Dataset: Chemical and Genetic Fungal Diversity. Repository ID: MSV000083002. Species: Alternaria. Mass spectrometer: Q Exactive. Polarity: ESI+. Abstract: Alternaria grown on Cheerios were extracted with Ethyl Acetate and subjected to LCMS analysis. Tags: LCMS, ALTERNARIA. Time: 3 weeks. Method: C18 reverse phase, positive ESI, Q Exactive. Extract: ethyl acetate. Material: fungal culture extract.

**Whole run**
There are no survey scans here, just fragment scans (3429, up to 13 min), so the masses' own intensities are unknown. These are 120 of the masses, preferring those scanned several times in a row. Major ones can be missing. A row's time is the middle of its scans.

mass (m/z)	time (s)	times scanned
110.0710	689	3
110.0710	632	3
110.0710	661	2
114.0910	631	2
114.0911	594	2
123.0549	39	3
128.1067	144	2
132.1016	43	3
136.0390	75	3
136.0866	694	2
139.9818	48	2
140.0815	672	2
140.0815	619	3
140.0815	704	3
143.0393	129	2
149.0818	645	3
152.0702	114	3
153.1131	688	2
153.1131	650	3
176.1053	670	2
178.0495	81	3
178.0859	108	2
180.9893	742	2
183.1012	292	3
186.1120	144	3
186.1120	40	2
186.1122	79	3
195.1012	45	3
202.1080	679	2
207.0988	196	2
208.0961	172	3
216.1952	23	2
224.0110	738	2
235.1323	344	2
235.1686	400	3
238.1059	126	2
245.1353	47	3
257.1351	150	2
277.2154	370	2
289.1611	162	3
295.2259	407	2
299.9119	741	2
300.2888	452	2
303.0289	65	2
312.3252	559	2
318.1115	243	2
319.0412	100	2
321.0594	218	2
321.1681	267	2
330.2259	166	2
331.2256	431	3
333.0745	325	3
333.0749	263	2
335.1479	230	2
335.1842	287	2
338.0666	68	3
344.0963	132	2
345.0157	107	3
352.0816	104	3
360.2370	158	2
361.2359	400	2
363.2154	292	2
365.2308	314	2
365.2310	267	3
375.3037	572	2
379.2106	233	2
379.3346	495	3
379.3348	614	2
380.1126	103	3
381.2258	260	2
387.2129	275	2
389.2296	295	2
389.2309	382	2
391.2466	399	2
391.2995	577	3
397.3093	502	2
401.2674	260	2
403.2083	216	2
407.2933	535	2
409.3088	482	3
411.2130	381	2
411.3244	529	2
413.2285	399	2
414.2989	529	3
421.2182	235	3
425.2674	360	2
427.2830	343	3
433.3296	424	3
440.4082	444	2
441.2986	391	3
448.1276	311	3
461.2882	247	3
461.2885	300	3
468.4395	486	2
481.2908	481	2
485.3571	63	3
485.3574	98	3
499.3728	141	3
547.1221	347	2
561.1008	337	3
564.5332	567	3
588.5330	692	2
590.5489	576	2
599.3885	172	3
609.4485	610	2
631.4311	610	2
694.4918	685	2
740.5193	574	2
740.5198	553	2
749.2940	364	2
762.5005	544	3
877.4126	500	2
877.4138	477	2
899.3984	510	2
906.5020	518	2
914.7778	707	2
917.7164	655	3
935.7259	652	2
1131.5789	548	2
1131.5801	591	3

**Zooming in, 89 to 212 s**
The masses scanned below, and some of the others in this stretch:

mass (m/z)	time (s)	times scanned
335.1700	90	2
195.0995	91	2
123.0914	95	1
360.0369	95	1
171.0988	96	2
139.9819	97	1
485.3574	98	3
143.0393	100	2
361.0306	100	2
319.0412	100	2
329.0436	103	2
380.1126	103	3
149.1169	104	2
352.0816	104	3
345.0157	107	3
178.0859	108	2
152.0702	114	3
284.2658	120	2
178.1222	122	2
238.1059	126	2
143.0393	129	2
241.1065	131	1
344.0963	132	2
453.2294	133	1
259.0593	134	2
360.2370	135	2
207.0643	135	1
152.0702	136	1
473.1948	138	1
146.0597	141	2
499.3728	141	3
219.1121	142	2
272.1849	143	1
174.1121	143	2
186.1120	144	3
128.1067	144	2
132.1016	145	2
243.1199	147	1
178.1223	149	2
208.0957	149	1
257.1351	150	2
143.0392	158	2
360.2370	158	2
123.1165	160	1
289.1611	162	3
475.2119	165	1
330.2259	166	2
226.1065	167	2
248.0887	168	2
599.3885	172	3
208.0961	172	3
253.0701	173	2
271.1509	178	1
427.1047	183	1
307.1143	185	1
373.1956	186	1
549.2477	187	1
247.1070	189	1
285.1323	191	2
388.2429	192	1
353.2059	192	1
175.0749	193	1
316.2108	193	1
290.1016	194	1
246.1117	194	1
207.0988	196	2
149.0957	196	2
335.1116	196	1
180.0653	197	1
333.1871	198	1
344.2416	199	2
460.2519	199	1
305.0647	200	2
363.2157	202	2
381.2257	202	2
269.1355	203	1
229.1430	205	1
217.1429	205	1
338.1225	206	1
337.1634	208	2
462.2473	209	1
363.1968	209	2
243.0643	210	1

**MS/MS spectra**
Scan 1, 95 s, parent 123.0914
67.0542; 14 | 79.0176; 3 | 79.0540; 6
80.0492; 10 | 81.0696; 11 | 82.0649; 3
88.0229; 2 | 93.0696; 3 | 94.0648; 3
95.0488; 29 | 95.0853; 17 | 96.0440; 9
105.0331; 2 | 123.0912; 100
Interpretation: Ion C7H11N2+, likely [M+H]+ of C7H10N2; structure open.

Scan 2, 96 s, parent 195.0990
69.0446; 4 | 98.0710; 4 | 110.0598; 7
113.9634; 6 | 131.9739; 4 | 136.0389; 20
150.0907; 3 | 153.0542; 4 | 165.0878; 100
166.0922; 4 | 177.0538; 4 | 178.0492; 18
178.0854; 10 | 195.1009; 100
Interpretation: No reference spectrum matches. No formula scored well. Neutral losses: CH2O to 165.0878.

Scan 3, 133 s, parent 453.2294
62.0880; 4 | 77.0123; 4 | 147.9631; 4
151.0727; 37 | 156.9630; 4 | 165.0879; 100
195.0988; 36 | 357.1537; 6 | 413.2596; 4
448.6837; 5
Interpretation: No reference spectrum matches. Ranked ion formulas (unconfirmed): C18H38NaO11+ 0.34.

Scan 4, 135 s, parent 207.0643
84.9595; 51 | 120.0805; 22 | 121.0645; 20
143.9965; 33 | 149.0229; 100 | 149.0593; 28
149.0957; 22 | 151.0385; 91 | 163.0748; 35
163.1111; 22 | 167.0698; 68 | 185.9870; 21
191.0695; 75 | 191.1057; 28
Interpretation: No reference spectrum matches. Ranked ion formulas (unconfirmed): C11H11O4+ 0.41. Neutral losses: CO2 to 163.0748, C3H2O3 to 121.0645. Fragments with one fitting formula: 121.0645 C8H9O+.

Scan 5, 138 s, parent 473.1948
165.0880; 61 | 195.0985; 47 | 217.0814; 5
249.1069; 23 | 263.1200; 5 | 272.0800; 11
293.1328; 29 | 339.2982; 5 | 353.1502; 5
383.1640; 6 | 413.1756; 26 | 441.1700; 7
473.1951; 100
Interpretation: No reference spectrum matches. No formula scored well. Neutral losses: CH4O to 441.1700, C6H12O6 to 293.1328.

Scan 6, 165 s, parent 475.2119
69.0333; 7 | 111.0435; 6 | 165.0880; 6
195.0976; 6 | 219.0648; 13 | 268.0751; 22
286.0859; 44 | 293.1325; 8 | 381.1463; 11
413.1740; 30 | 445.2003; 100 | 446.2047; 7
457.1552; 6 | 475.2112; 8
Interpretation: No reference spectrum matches. No formula scored well. Fragments with one fitting formula: 111.0435 C6H7O2+, 69.0333 C4H5O+.

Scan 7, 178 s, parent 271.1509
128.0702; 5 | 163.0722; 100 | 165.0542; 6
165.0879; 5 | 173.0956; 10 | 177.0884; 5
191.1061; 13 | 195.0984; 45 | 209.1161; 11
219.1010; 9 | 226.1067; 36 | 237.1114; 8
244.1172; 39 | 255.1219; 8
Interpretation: Best ion formula, uncertain: C10H19N6O3+. Another ion of the same compound would help confirm this. Much of the strong signal is not assigned to this ion.

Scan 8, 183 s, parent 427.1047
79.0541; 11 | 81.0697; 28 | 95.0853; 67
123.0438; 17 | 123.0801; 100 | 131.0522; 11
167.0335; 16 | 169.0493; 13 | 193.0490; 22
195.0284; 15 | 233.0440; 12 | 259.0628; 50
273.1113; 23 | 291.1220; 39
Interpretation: Composition C19H23O9S+; not identified further. (p = 0.99). Class: Macrolides and analogues.
Peak formulas, by exact mass: 291.1220: C16H19O5+ | 273.1113: C16H17O4+ | 259.0628: C11H15O5S+ | 233.0440: C12H9O5+ | 195.0284: C9H7O5+ | 193.0490: C10H9O4+ | 169.0493: C8H9O4+ | 167.0335: C8H7O4+ | 131.0522: C6H11OS+ | 123.0801: C8H11O+ | 123.0438: C7H7O2+ | 95.0853: C7H11+ | 81.0697: C6H9+ | 79.0541: C6H7+

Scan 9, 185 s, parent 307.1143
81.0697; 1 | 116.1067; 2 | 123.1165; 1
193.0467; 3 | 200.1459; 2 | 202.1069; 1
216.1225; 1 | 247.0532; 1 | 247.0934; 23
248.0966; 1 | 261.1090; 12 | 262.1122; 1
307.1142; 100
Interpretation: Ion C14H20NaO6+, likely [M+Na]+ of C14H20O6; structure open. (p = 0.95).
Peak formulas, by exact mass: 307.1142: precursor | 261.1090: C13H18NaO4+ (CH2O2 lost) | 247.0934: C12H16NaO4+ (C2H4O2 lost) | 193.0467: C8H10NaO4+ | 123.1165: C9H15+

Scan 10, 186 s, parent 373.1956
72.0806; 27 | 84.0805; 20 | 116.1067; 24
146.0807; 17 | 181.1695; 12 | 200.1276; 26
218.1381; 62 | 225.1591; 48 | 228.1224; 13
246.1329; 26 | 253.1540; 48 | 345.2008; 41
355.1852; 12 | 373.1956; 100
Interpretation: Ion C17H29N2O7+, likely [M+H]+ of C17H28N2O7; structure open. (p = 0.85).
Peak formulas, by exact mass: 373.1956: precursor | 355.1852: C17H27N2O6+ (H2O lost) | 345.2008: C16H29N2O6+ (CO lost) | 253.1540: C13H21N2O3+ | 246.1329: C11H20NO5+ | 228.1224: C11H18NO4+ | 225.1591: C12H21N2O2+ | 218.1381: C10H20NO4+ | 200.1276: C10H18NO3+ | 181.1695: C11H21N2+ | 146.0807: C6H12NO3+ | 116.1067: C6H14NO+ | 84.0805: C5H10N+ | 72.0806: C4H10N+

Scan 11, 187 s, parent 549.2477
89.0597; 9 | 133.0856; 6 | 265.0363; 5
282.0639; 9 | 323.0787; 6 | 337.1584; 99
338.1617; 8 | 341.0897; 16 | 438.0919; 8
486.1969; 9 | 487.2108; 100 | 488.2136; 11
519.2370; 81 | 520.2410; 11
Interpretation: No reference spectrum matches. No formula scored well. Neutral losses: CH2O to 519.2370. Fragments with one fitting formula: 133.0856 C6H13O3+, 89.0597 C4H9O2+.

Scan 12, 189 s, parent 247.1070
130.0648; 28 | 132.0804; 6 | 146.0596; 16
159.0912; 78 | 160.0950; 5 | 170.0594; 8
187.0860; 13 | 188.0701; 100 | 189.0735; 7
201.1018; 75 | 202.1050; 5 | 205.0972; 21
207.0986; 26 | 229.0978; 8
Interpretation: [M+H]+, C13H14N2O3, c12ccccc1[nH]cc2CC(N=C(C)O)C(=O)O, N-Acetyltryptophan [level 2]. Belongs to Organic acids and derivatives / Carboxylic acids and derivatives.
Peak formulas, by exact mass: 205.0972: C11H13N2O2+ (C2H2O lost) | 201.1018: C12H13N2O+ (CH2O2 lost) | 188.0701: C11H10NO2+ (*C(Cc1c[nH]c2ccccc12)C(=O)O) | 187.0860: C11H11N2O+ (C2H4O2 lost) | 170.0594: C11H8NO+ (C2H7NO2 lost) | 159.0912: C10H11N2+ tryptophan immonium | 146.0596: C9H8NO+ | 132.0804: C9H10N+ (*Cc1c[nH]c2ccccc12) | 130.0648: C9H8N+ indolylmethyl (quinolinium)

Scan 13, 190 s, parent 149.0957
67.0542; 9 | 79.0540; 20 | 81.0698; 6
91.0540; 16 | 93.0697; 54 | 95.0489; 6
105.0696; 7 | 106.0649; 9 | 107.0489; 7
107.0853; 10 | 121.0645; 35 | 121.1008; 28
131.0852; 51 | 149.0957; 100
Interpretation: Composition C10H13O+; not identified further. (p = 1.00).
Peak formulas, by exact mass: 149.0957: precursor | 131.0852: C10H11+ (H2O lost) | 121.1008: C9H13+ (CO lost) | 121.0645: C8H9O+ (C2H4 lost) | 107.0853: C8H11+ (C2H2O lost) | 107.0489: C7H7O+ (C3H6 lost) | 105.0696: C8H9+ (C2H4O lost) | 95.0489: C6H7O+ (C4H6 lost) | 93.0697: C7H9+ (C3H4O lost) | 91.0540: C7H7+ (C3H6O lost) | 81.0698: C6H9+ (C4H4O lost) | 79.0540: C6H7+ (C4H6O lost) | 67.0542: C5H7+ (C5H6O lost)

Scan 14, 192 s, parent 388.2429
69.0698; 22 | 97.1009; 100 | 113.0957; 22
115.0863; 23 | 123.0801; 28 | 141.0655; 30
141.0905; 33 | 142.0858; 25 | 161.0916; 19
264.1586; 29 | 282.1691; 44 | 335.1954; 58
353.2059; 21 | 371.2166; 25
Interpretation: Ion C18H34N3O6+, likely [M+NH4]+ of C18H30N2O6; structure open. (p = 0.80).
Peak formulas, by exact mass: 371.2166: C18H31N2O6+ (NH3 lost) | 353.2059: C18H29N2O5+ (H2O + NH3 lost) | 335.1954: C18H27N2O4+ (2 H2O + NH3 lost) | 282.1691: C15H24NO4+ | 264.1586: C15H22NO3+ | 161.0916: C6H13N2O3+ | 142.0858: C7H12NO2+ | 141.0905: C8H13O2+ | 141.0655: C6H9N2O2+ | 123.0801: C8H11O+ | 115.0863: C5H11N2O+ | 113.0957: C7H13O+ | 97.1009: C7H13+ | 69.0698: C5H9+

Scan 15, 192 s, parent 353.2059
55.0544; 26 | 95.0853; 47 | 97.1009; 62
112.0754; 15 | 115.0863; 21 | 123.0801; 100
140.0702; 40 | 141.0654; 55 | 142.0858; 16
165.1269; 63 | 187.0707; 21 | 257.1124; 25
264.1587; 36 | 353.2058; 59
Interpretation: Appears at about the same time as scan 14, and the two masses fit one molecule, C18H30N2O6, as [M+NH4]+ there and [M+H-H2O]+ here. That would make the ion C18H29N2O5+.
Peak formulas, by exact mass: 353.2058: precursor | 264.1587: C15H22NO3+ (C3H7NO2 lost) | 257.1124: C11H17N2O5+ (C7H12 lost) | 187.0707: C7H11N2O4+ | 165.1269: C11H17O+ | 142.0858: C7H12NO2+ | 141.0654: C6H9N2O2+ | 140.0702: C7H10NO2+ | 123.0801: C8H11O+ | 115.0863: C5H11N2O+ | 112.0754: C6H10NO+ | 97.1009: C7H13+ | 95.0853: C7H11+ | 55.0544: C4H7+

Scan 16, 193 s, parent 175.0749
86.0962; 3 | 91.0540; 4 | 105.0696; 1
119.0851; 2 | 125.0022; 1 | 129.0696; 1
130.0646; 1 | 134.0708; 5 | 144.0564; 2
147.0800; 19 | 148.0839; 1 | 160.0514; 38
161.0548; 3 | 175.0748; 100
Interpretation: Composition C11H11O2+; not identified further. (p = 1.00).
Peak formulas, by exact mass: 175.0748: precursor | 160.0514: C10H8O2+• | 147.0800: C10H11O+ (CO lost) | 119.0851: C9H11+ (C2O2 lost) | 91.0540: C7H7+ (C4H4O2 lost)

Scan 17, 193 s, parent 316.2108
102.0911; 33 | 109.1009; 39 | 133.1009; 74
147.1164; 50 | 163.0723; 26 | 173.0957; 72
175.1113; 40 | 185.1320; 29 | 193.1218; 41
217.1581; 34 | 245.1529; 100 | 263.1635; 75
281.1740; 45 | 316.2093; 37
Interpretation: Composition C16H30NO5+; not identified further. (p = 0.98).
Peak formulas, by exact mass: 316.2093: precursor | 281.1740: C16H25O4+ (H2O + NH3 lost) | 263.1635: C16H23O3+ (2 H2O + NH3 lost) | 245.1529: C16H21O2+ | 217.1581: C15H21O+ | 185.1320: C14H17+ | 173.0957: C12H13O+ | 147.1164: C11H15+ | 133.1009: C10H13+ | 109.1009: C8H13+

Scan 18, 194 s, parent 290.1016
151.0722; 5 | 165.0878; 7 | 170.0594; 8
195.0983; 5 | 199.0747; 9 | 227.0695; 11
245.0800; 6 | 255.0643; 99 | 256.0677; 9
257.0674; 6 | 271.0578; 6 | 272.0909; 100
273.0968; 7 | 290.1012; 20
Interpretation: Composition C15H16NO5+; not identified further. (p = 1.00).
Peak formulas, by exact mass: 290.1012: precursor | 272.0909: C15H14NO4+ (H2O lost) | 255.0643: C15H11O4+ (H2O + NH3 lost) | 245.0800: C14H13O4+ (CH3NO lost) | 227.0695: C14H11O3+ (CH5NO2 lost) | 199.0747: C13H11O2+ (C2H5NO3 lost) | 170.0594: C11H8NO+

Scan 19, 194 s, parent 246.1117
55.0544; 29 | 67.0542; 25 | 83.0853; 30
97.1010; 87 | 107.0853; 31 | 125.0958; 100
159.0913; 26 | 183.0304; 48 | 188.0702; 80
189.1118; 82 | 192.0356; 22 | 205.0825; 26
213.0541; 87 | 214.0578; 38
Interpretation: Composition C14H16NO3+; not identified further.

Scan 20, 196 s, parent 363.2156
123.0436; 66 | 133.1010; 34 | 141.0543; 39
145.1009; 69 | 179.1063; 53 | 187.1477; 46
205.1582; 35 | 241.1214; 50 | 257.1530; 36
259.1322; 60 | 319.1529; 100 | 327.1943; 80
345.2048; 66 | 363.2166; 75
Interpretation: Composition C21H31O5+; not identified further. (p = 1.00).
Peak formulas, by exact mass: 363.2166: precursor | 345.2048: C21H29O4+ (H2O lost) | 327.1943: C21H27O3+ (2 H2O lost) | 319.1529: C18H23O5+ (C3H8 lost) | 259.1322: C16H19O3+ | 257.1530: C17H21O2+ | 205.1582: C14H21O+ | 187.1477: C14H19+ | 179.1063: C11H15O2+ | 145.1009: C11H13+ | 141.0543: C7H9O3+ | 133.1010: C10H13+ | 123.0436: C7H7O2+

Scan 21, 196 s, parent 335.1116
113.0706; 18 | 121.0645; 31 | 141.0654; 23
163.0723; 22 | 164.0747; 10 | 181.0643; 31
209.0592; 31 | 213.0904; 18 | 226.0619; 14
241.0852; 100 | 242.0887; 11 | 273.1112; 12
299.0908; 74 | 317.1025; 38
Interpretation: Ion C17H19O7+, likely [M+H]+ of C17H18O7; structure open. (p = 0.95).
Peak formulas, by exact mass: 299.0908: C17H15O5+ (2 H2O lost) | 273.1112: C16H17O4+ (CH2O3 lost) | 241.0852: C15H13O3+ (C2H6O4 lost) | 226.0619: C14H10O3+• | 213.0904: C14H13O2+ | 209.0592: C14H9O2+ | 181.0643: C13H9O+ | 121.0645: C8H9O+

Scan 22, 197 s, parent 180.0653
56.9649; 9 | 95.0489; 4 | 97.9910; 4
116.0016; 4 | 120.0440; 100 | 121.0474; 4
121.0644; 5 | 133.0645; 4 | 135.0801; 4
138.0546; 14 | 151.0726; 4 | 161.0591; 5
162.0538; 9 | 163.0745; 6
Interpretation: Ion C9H10NO3+, likely [M+H]+ of C9H9NO3; structure open. (p = 0.99).
Peak formulas, by exact mass: 162.0538: C9H8NO2+ (H2O lost) | 138.0546: C7H8NO2+ (C2H2O lost) | 121.0644: C8H9O+ (CHNO2 lost) | 120.0440: C7H6NO+ (C2H4O2 lost) | 95.0489: C6H7O+ (C3H3NO2 lost)
Chance of each structure for C9H9NO3 [M+H]+: N-Acetylanthranilic acid, CC(=O)Nc1ccccc1C(=O)O (0.52) | 1-(3-hydroxy-3H-2,1-benzoxazol-1-yl)ethanone, CC(=O)N1OC(O)c2ccccc21 (0.07) | none of these (0.41)

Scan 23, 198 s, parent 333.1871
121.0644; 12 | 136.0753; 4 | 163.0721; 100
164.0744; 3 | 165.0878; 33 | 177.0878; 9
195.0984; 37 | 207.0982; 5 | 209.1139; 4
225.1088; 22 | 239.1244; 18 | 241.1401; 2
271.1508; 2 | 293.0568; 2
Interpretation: Ion C12H25N6O5+, likely [M+H]+ of C12H24N6O5; structure open. (p = 0.97).
Peak formulas, by exact mass: 239.1244: C9H15N6O2+ | 177.0878: C7H9N6+ | 165.0878: C6H9N6+ | 163.0721: C6H7N6+ | 136.0753: C8H10NO+ | 121.0644: C8H9O+
Chance of each structure for C12H24N6O5 [M+H]+: COCN(COC)c1nc(NCO)nc(N(COC)COC)n1 (0.47) | COCNc1nc(N(CO)COC)nc(N(COC)COC)n1 (0.30) | none of these (0.23)

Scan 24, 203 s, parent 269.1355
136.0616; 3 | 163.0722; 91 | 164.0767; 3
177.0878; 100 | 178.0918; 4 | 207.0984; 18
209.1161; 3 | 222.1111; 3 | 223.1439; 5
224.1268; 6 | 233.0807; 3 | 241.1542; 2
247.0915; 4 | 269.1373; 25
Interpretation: Composition C12H22NaO5+; not identified further. Another ion of the same compound would help confirm this. (p = 0.90).
Peak formulas, by exact mass: 269.1373: precursor | 207.0984: C10H16NaO3+ (C2H6O2 lost) | 177.0878: C9H14NaO2+ (C3H8O3 lost) | 163.0722: C8H12NaO2+

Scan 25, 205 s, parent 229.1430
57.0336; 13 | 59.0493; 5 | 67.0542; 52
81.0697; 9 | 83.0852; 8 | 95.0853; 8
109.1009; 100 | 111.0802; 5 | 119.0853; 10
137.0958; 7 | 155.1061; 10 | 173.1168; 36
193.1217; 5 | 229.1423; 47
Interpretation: Ion C12H21O4+, likely [M+H]+ of C12H20O4; structure open. (p = 0.95).
Peak formulas, by exact mass: 229.1423: precursor | 193.1217: C12H17O2+ (2 H2O lost) | 173.1168: C9H17O3+ (C3H4O lost) | 155.1061: C9H15O2+ (C3H6O2 lost) | 137.0958: C9H13O+ (C3H8O3 lost) | 119.0853: C9H11+ | 111.0802: C7H11O+ | 109.1009: C8H13+ | 95.0853: C7H11+ | 83.0852: C6H11+ | 81.0697: C6H9+ | 67.0542: C5H7+ | 59.0493: C3H7O+ | 57.0336: C3H5O+

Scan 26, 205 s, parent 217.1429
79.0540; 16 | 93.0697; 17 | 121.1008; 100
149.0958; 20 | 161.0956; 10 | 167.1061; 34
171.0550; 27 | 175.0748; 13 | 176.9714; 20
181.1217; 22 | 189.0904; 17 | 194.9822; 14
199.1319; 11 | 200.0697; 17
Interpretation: Ion C11H21O4+, likely [M+H]+ of C11H20O4; structure open. This scan alone may not settle the call. (p = 0.84).
Peak formulas, by exact mass: 199.1319: C11H19O3+ (H2O lost) | 181.1217: C11H17O2+ (2 H2O lost) | 167.1061: C10H15O2+ | 149.0958: C10H13O+ | 121.1008: C9H13+ | 93.0697: C7H9+ | 79.0540: C6H7+

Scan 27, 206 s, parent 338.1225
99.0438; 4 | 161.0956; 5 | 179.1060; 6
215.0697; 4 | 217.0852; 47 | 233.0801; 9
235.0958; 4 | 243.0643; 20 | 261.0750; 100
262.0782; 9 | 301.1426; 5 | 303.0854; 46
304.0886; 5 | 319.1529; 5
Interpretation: Ion C16H20NO7+, likely [M+NH4]+ of C16H16O7; structure open. (p = 0.98).
Peak formulas, by exact mass: 303.0854: C16H15O6+ (H2O + NH3 lost) | 261.0750: C14H13O5+ (C2H7NO2 lost) | 243.0643: C14H11O4+ | 233.0801: C13H13O4+ | 217.0852: C13H13O3+ | 179.1060: C11H15O2+ | 161.0956: C11H13O+

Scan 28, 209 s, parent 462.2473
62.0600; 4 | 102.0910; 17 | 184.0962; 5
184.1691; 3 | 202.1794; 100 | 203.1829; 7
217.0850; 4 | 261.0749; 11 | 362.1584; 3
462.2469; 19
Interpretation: Precursor ion composition C25H36NO7+; no structure assigned.
Peak formulas, by exact mass: 462.2469: precursor | 261.0749: C14H13O5+ | 217.0850: C13H13O3+ | 202.1794: C11H24NO2+ | 184.0962: C9H14NO3+

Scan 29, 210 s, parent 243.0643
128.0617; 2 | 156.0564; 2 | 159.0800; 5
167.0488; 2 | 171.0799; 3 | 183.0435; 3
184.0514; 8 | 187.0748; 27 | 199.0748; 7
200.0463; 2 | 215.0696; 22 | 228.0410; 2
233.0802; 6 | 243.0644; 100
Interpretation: Composition C14H11O4+; not identified further. (p = 1.00).
Peak formulas, by exact mass: 243.0644: precursor | 215.0696: C13H11O3+ (CO lost) | 199.0748: C13H11O2+ (CO2 lost) | 187.0748: C12H11O2+ (C2O2 lost) | 184.0514: C12H8O2+• | 183.0435: C12H7O2+ (C2H4O2 lost) | 171.0799: C12H11O+ (C2O3 lost) | 167.0488: C12H7O+ (C2H4O3 lost) | 159.0800: C11H11O+ (C3O3 lost)

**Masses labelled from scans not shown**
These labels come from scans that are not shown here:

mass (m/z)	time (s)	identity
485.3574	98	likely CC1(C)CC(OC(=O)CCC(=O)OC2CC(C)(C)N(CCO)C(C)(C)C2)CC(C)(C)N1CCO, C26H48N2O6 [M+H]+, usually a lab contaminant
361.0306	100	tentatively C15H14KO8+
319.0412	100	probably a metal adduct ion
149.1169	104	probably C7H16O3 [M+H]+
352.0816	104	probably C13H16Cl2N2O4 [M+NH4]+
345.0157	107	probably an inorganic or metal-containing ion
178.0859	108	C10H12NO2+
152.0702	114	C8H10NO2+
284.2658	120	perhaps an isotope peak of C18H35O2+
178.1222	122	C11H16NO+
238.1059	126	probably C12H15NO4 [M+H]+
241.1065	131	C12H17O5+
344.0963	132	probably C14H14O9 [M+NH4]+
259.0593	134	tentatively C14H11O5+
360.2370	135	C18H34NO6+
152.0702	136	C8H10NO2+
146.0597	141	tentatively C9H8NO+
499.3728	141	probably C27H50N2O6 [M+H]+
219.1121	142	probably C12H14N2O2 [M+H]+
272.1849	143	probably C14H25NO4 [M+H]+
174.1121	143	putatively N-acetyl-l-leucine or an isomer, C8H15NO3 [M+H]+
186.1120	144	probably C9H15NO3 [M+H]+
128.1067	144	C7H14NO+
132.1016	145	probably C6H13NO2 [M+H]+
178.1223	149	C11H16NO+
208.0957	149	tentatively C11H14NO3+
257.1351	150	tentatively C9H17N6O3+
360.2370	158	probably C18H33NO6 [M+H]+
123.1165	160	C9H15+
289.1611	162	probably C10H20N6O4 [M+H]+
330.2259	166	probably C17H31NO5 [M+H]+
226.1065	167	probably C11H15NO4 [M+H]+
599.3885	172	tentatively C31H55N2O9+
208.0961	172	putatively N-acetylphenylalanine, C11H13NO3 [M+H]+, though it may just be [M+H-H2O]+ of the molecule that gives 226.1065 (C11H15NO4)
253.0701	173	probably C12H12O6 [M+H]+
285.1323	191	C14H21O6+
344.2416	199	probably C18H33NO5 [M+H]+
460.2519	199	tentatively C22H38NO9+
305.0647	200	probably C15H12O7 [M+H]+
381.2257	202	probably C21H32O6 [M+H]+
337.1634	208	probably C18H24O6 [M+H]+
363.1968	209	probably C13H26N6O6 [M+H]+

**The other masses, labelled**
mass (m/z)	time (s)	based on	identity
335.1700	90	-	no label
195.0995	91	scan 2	no label
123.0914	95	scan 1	probably C7H10N2 [M+H]+
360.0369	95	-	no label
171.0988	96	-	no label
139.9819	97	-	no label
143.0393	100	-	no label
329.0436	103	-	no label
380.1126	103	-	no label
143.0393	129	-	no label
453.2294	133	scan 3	no label
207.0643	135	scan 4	no label
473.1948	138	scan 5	no label
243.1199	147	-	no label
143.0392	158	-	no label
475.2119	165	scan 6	no label
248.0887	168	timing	probably [M+Na]+ of the molecule that gives 226.1065 (C11H15NO4)
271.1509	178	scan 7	tentatively C10H19N6O3+ (the spectrum may be mixed)
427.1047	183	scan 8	C19H23O9S+
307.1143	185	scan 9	probably C14H20O6 [M+Na]+
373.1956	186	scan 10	probably C17H28N2O7 [M+H]+
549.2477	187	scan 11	no label
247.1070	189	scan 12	putatively N-Acetyltryptophan, C13H14N2O3 [M+H]+
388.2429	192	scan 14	probably C18H30N2O6 [M+NH4]+
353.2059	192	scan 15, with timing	probably [M+H-H2O]+ of the molecule that gives 388.2429 (C18H30N2O6)
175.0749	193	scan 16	C11H11O2+
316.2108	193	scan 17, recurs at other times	C16H30NO5+ (perhaps background, or a peak's tail)
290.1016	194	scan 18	C15H16NO5+
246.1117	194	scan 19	probably C14H16NO3+
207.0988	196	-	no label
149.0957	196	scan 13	C10H13O+
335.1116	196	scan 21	probably C17H18O7 [M+H]+
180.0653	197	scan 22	probably C9H9NO3 [M+H]+
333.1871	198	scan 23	probably C12H24N6O5 [M+H]+
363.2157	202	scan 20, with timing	probably [M+H-H2O]+ of the molecule that gives 381.2257 (C21H32O6)
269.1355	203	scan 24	probably C12H22NaO5+
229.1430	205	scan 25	probably C12H20O4 [M+H]+
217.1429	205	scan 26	probably C11H20O4 [M+H]+
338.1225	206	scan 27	probably C16H16O7 [M+NH4]+
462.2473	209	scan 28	C25H36NO7+
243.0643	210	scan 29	C14H11O4+

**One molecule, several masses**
- At 167 s, 2 masses probably come from one molecule, C11H15NO4: 226.1065 [M+H]+ and 248.0887 [M+Na]+.
- At 192 s, 2 masses probably come from one molecule, C18H30N2O6: 388.2429 [M+NH4]+ and 353.2059 [M+H-H2O]+.
- At 202 s, 2 masses probably come from one molecule, C21H32O6: 381.2257 [M+H]+ and 363.2157 [M+H-H2O]+.